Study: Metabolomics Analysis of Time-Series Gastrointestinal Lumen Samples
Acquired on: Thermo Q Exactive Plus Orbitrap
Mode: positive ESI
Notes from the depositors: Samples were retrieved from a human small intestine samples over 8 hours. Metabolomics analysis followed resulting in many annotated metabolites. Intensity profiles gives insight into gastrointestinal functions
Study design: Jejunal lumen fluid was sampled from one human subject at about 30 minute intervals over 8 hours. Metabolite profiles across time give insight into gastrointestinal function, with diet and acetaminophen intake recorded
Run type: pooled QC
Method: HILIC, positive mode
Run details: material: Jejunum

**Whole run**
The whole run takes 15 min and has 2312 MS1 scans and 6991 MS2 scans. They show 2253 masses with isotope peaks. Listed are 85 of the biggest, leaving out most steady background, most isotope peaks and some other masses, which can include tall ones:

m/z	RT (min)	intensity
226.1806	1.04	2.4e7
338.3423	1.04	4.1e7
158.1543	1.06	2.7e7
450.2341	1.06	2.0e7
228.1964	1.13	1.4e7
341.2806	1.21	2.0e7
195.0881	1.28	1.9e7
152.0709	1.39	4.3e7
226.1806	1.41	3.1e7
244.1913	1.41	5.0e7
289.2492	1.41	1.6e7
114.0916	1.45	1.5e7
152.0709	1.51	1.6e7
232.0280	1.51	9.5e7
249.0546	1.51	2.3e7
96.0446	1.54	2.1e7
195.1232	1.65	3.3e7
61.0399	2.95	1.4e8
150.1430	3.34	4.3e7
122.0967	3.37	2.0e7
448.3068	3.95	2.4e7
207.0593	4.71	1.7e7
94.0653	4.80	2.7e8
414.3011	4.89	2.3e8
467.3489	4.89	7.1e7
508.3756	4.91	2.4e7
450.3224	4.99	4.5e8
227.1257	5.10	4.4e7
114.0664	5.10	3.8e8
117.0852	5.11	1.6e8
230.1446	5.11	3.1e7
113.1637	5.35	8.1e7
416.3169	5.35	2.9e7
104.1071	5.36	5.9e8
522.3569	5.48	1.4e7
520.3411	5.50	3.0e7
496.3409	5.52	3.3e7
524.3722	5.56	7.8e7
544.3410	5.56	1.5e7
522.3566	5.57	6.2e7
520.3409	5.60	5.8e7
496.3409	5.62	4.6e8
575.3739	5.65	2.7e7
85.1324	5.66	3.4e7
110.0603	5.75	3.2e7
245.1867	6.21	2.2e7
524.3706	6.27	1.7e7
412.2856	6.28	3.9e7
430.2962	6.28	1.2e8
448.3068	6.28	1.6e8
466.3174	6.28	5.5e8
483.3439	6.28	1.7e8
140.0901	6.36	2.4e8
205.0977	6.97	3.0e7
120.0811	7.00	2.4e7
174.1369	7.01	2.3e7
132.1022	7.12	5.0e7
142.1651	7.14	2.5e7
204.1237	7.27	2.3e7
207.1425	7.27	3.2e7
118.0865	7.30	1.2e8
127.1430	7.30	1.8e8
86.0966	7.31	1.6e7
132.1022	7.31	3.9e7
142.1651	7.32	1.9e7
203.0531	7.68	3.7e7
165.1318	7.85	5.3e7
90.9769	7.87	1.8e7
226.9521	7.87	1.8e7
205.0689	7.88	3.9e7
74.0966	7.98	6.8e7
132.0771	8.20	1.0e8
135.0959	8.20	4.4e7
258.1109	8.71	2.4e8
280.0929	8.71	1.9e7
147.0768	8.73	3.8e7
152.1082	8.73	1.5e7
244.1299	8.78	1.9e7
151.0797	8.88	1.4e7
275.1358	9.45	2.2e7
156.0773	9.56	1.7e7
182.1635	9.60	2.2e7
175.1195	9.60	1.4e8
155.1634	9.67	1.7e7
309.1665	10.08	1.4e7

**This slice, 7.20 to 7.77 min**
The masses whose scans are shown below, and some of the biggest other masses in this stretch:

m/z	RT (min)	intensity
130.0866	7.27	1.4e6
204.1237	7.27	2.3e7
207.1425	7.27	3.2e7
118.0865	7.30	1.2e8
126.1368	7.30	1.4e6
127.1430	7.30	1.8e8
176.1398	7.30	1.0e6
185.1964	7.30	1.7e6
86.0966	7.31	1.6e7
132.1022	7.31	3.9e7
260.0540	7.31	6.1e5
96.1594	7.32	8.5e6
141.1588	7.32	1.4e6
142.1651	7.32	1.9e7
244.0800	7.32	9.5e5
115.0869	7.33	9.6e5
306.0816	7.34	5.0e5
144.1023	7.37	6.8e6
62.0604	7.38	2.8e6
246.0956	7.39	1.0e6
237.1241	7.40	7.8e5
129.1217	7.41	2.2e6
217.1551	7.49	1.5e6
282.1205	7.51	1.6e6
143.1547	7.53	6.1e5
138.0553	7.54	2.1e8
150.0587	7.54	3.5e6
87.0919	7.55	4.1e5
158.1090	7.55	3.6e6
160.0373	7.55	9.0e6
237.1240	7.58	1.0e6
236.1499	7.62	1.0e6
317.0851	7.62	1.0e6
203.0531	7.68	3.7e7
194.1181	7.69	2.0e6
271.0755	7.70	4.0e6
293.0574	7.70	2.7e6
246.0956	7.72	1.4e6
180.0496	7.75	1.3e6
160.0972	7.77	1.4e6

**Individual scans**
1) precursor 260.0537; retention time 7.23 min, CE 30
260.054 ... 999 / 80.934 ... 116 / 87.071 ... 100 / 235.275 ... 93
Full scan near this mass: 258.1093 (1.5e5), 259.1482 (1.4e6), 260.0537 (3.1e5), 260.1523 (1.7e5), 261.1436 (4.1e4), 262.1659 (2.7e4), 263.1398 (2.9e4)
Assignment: Best ion formula, uncertain: C8H15KNO6+. Another ion of the same compound would help confirm this.

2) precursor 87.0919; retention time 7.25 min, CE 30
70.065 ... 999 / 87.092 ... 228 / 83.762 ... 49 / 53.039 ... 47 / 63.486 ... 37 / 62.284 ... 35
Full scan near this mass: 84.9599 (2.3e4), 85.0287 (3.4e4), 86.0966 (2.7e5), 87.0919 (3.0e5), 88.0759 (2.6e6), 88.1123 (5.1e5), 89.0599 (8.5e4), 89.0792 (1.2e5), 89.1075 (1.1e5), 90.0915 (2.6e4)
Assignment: Likely formula C4H10N2 ([M+H]+, ion C4H11N2+). A better scan would help confirm this. Confidence 0.80.
Chance of each structure for C4H10N2 [M+H]+:
  2-methylcyclopropane-1,1-diamine, CC1CC1(N)N, p=12%
  1-imino-2-methylpropan-2-amine, CC(C)(N)C=N, p=8%
  but-3-ene-1,1-diamine, C=CCC(N)N, p=5%
  2-methylpropanimidamide, CC(C)C(=N)N, p=4%
  not listed, p=71%
Peak formulas, by exact mass:
  87.092 C4H11N2+ precursor
  70.065 C4H8N+ loss of NH3

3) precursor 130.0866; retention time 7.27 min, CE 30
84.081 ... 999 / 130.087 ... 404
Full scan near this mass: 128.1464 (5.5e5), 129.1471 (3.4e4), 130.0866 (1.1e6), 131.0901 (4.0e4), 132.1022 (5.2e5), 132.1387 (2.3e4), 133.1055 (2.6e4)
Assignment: Likely formula C6H11NO2 ([M+H]+, ion C6H12NO2+). A better scan would help confirm this. Confidence 0.78.
Chance of each structure for C6H11NO2 [M+H]+:
  Pipecolic acid, O=C(O)C1CCCCN1, p=9%
  cycloleucine, NC1(C(=O)O)CCCC1, p=3%
  not listed, p=88%
Peak formulas, by exact mass:
  130.087 C6H12NO2+ precursor
  84.081 C5H10N+ loss of CH2O2

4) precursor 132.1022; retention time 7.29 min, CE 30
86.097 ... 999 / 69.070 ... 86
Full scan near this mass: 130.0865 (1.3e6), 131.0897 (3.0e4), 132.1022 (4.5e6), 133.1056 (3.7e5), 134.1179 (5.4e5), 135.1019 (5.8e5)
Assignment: Tentatively Isoleucine, CCC(C)C(N)C(=O)O or a related isomer (C6H13NO2, [M+H]+). Confidence 0.53. Class: Carboxylic acids and derivatives.
Peak formulas, by exact mass:
  86.097 C5H12N+ loss of CH2O2
  69.070 C5H9+ loss of CH5NO2

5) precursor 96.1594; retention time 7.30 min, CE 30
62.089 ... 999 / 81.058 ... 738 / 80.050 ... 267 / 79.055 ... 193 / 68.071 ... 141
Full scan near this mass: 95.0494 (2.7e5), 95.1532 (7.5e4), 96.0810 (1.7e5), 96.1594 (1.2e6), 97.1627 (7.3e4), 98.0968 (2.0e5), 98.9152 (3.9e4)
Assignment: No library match. No formula scored well.

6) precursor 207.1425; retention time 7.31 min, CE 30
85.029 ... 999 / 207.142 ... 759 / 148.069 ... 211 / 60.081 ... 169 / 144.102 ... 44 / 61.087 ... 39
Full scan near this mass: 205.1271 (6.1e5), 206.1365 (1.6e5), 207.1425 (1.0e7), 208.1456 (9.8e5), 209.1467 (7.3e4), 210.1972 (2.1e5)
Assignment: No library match. No formula scored well. Precursor loses C3H9N to 148.069.

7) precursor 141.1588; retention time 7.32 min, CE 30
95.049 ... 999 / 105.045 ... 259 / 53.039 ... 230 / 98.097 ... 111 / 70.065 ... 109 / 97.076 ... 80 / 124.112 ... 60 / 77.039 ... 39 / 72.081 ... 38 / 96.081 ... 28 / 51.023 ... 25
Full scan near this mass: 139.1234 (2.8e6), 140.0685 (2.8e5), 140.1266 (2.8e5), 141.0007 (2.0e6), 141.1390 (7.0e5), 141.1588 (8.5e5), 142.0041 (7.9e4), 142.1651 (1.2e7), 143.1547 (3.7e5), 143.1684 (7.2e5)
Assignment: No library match. No formula scored well. The spectrum may be mixed.

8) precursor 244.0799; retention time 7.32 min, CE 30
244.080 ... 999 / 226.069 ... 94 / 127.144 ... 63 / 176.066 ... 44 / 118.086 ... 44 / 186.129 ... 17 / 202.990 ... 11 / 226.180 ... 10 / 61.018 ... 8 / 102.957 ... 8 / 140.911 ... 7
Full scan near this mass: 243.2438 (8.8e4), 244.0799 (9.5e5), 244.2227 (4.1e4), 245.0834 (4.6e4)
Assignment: Likely formula C8H15NO6 ([M+Na]+, ion C8H15NNaO6+).

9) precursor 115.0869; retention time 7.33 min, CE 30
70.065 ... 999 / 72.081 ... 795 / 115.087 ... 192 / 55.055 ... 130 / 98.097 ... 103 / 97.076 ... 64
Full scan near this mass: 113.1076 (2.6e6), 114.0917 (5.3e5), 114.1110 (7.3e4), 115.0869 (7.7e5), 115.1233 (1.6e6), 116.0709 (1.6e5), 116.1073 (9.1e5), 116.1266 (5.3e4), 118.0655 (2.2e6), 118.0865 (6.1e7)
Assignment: Likely formula C5H10N2O ([M+H]+, ion C5H11N2O+). Confidence 0.73. The spectrum may be mixed.
Chance of each structure:
  3-aminopiperidin-2-one, NC1CCCNC1=O as [M+H]+, p=46%
  Ornithine, NCCCC(N)C(=O)O as [M+H-H2O]+, p=18%
  not listed, p=36%
Peak formulas, by exact mass:
  115.087 C5H11N2O+ precursor
  97.076 C5H9N2+ loss of H2O
  72.081 C4H10N+ loss of HNCO
  70.065 C4H8N+ loss of CH3NO
  55.055 C4H7+ loss of CH4N2O

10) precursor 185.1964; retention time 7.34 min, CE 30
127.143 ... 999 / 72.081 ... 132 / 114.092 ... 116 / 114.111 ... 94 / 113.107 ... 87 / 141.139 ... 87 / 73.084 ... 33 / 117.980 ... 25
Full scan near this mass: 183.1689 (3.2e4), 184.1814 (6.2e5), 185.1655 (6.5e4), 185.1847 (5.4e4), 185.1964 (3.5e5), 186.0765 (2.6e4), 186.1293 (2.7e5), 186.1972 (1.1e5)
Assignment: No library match. No formula scored well.

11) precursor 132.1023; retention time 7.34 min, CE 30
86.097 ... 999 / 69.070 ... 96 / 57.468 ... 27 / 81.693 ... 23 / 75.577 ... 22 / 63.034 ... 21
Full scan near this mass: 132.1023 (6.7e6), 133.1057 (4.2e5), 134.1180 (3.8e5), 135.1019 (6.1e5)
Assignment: Likely formula C6H13NO2 ([M+H]+, ion C6H14NO2+). Confidence 0.78. Class: Carboxylic acids and derivatives.
Chance of each structure for C6H13NO2 [M+H]+:
  Isoleucine, CCC(C)C(N)C(=O)O, p=41%
  Leucine, CC(C)CC(N)C(=O)O, p=17%
  Norleucine, CCCCC(N)C(=O)O, p=5%
  not listed, p=37%
Peak formulas, by exact mass:
  86.097 C5H12N+ loss of CH2O2
  69.070 C5H9+ loss of CH5NO2

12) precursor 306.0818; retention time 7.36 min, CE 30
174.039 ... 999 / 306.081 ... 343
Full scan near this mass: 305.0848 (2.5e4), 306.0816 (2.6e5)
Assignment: Best ion formula, uncertain: C10H13N5NaO5+. Confidence 0.52.
Chance of each structure for C10H13N5O5 [M+Na]+:
  Guanosine, Nc1nc2c(ncn2C2OC(CO)C(O)C2O)c(=O)[nH]1, p=48%
  not listed, p=52%
Peak formulas, by exact mass:
  306.081 C10H13N5NaO5+ precursor
  174.039 C5H5N5NaO+ loss of C5H8O4

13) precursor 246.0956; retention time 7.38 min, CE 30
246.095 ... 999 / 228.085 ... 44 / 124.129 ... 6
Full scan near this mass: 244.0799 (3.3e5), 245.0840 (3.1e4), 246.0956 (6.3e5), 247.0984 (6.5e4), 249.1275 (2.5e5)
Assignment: The ion is C8H17NNaO6+. A better scan would help confirm this. Confidence 0.92.
Chance of each structure for C8H17NO6 [M+Na]+:
  N-(1,3,4,5,6-pentahydroxyhexan-2-yl)acetamide, CC(=O)NC(CO)C(O)C(O)C(O)CO, p=38%
  CCNCC(O)C(O)C(O)C(O)C(=O)O (in silico), p=5%
  not listed, p=57%
Peak formulas, by exact mass:
  246.095 C8H17NNaO6+ precursor
  228.085 C8H15NNaO5+ loss of H2O

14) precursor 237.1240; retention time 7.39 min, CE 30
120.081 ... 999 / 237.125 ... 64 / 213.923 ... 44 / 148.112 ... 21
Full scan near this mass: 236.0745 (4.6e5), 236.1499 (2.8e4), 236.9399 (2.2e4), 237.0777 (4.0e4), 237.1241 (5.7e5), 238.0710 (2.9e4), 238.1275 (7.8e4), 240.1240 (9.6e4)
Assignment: Likely formula C12H16N2O3 ([M+H]+, ion C12H17N2O3+). Confidence 0.88.
Peak formulas, by exact mass:
  237.125 C12H17N2O3+ precursor
  120.081 C8H10N+ loss of C4H7NO3

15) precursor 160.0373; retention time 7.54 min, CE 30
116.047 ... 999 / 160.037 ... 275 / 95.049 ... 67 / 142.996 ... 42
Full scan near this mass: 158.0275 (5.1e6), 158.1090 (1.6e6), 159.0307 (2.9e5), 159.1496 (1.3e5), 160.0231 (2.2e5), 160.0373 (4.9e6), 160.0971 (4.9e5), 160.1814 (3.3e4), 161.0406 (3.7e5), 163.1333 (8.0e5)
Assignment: Likely phenylcarbamic acid, O=C(O)Nc1ccccc1 (C7H7NO2, [M+Na]+). Confidence 0.72.
Chance of each structure for C7H7NO2 [M+Na]+:
  phenylcarbamic acid, O=C(O)Nc1ccccc1, p=72%
  not listed, p=28%
Peak formulas, by exact mass:
  160.037 C7H7NNaO2+ precursor
  116.047 C6H7NNa+ loss of CO2
  95.049 C6H7O+ loss of CNNaO

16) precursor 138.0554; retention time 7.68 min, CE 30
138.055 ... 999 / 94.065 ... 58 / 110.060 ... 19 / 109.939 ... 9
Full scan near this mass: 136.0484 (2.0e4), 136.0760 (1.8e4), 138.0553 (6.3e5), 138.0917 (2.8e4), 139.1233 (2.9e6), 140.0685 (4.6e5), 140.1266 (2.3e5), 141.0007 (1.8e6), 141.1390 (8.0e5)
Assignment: Appears at about the same time as scan 15, and together they fit one molecule, C7H7NO2, as [M+Na]+ there and [M+H]+ here. That would make the ion C7H8NO2+.
Peak formulas, by exact mass:
  138.055 C7H8NO2+ precursor
  110.060 C6H8NO+ loss of CO
  94.065 C6H8N+ loss of CO2

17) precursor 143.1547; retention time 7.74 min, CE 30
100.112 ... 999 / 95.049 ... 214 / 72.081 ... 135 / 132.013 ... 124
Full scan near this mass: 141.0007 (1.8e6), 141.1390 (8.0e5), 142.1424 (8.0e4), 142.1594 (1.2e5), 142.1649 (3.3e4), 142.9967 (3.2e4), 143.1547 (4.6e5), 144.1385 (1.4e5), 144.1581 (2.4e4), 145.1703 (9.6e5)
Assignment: The ion is C8H19N2+. Confidence 0.99.
Peak formulas, by exact mass:
  100.112 C6H14N+ loss of C2H5N
  72.081 C4H10N+ loss of C4H9N

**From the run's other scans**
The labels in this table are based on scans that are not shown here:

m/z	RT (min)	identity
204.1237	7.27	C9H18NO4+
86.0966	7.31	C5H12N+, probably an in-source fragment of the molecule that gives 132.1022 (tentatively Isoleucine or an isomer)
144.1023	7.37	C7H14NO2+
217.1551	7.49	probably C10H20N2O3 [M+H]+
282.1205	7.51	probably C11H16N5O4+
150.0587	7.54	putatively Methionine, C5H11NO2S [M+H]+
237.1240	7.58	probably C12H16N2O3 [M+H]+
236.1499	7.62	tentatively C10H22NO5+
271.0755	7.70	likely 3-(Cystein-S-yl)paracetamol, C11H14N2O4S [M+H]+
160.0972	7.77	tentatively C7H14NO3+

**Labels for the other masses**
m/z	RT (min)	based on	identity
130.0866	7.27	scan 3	probably C6H11NO2 [M+H]+
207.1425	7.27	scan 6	no label
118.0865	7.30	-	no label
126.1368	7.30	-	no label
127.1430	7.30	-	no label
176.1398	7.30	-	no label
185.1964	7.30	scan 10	no label
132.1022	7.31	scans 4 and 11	tentatively Isoleucine or an isomer, C6H13NO2 [M+H]+
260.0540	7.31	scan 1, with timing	probably [M+K]+ of the molecule that gives 244.0800 (C8H15NO6)
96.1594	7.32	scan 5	no label
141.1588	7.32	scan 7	no label
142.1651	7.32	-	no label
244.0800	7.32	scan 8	probably C8H15NO6 [M+Na]+
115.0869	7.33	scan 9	probably C5H10N2O [M+H]+ (the spectrum may be mixed)
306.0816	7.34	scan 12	tentatively C10H13N5NaO5+
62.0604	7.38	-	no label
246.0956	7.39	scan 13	probably C8H17NNaO6+
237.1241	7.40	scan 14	probably C12H16N2O3 [M+H]+
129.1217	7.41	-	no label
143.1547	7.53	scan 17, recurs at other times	C8H19N2+ (perhaps background, or a peak's tail)
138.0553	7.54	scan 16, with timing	probably [M+H]+ of the molecule that gives 160.0373 (likely phenylcarbamic acid)
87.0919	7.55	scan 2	probably C4H10N2 [M+H]+
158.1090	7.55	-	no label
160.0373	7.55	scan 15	likely phenylcarbamic acid, C7H7NO2 [M+Na]+
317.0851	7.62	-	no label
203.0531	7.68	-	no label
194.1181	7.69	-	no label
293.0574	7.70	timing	probably [M+Na]+ of the molecule that gives 271.0755 (likely 3-(Cystein-S-yl)paracetamol)
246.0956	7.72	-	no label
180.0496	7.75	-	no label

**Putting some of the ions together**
- At 7.31 min, 2 masses probably come from one molecule, tentatively Isoleucine or an isomer (C6H13NO2): 132.1022 [M+H]+ and 86.0966 fragment.
- At 7.32 min, 2 masses probably come from one molecule, C8H15NO6: 244.0800 [M+Na]+ and 260.0540 [M+K]+.
- At 7.55 min, 2 masses probably come from one molecule, likely phenylcarbamic acid (C7H7NO2): 160.0373 [M+Na]+ and 138.0553 [M+H]+.
- At 7.70 min, 2 masses probably come from one molecule, likely 3-(Cystein-S-yl)paracetamol (C11H14N2O4S): 271.0755 [M+H]+ and 293.0574 [M+Na]+.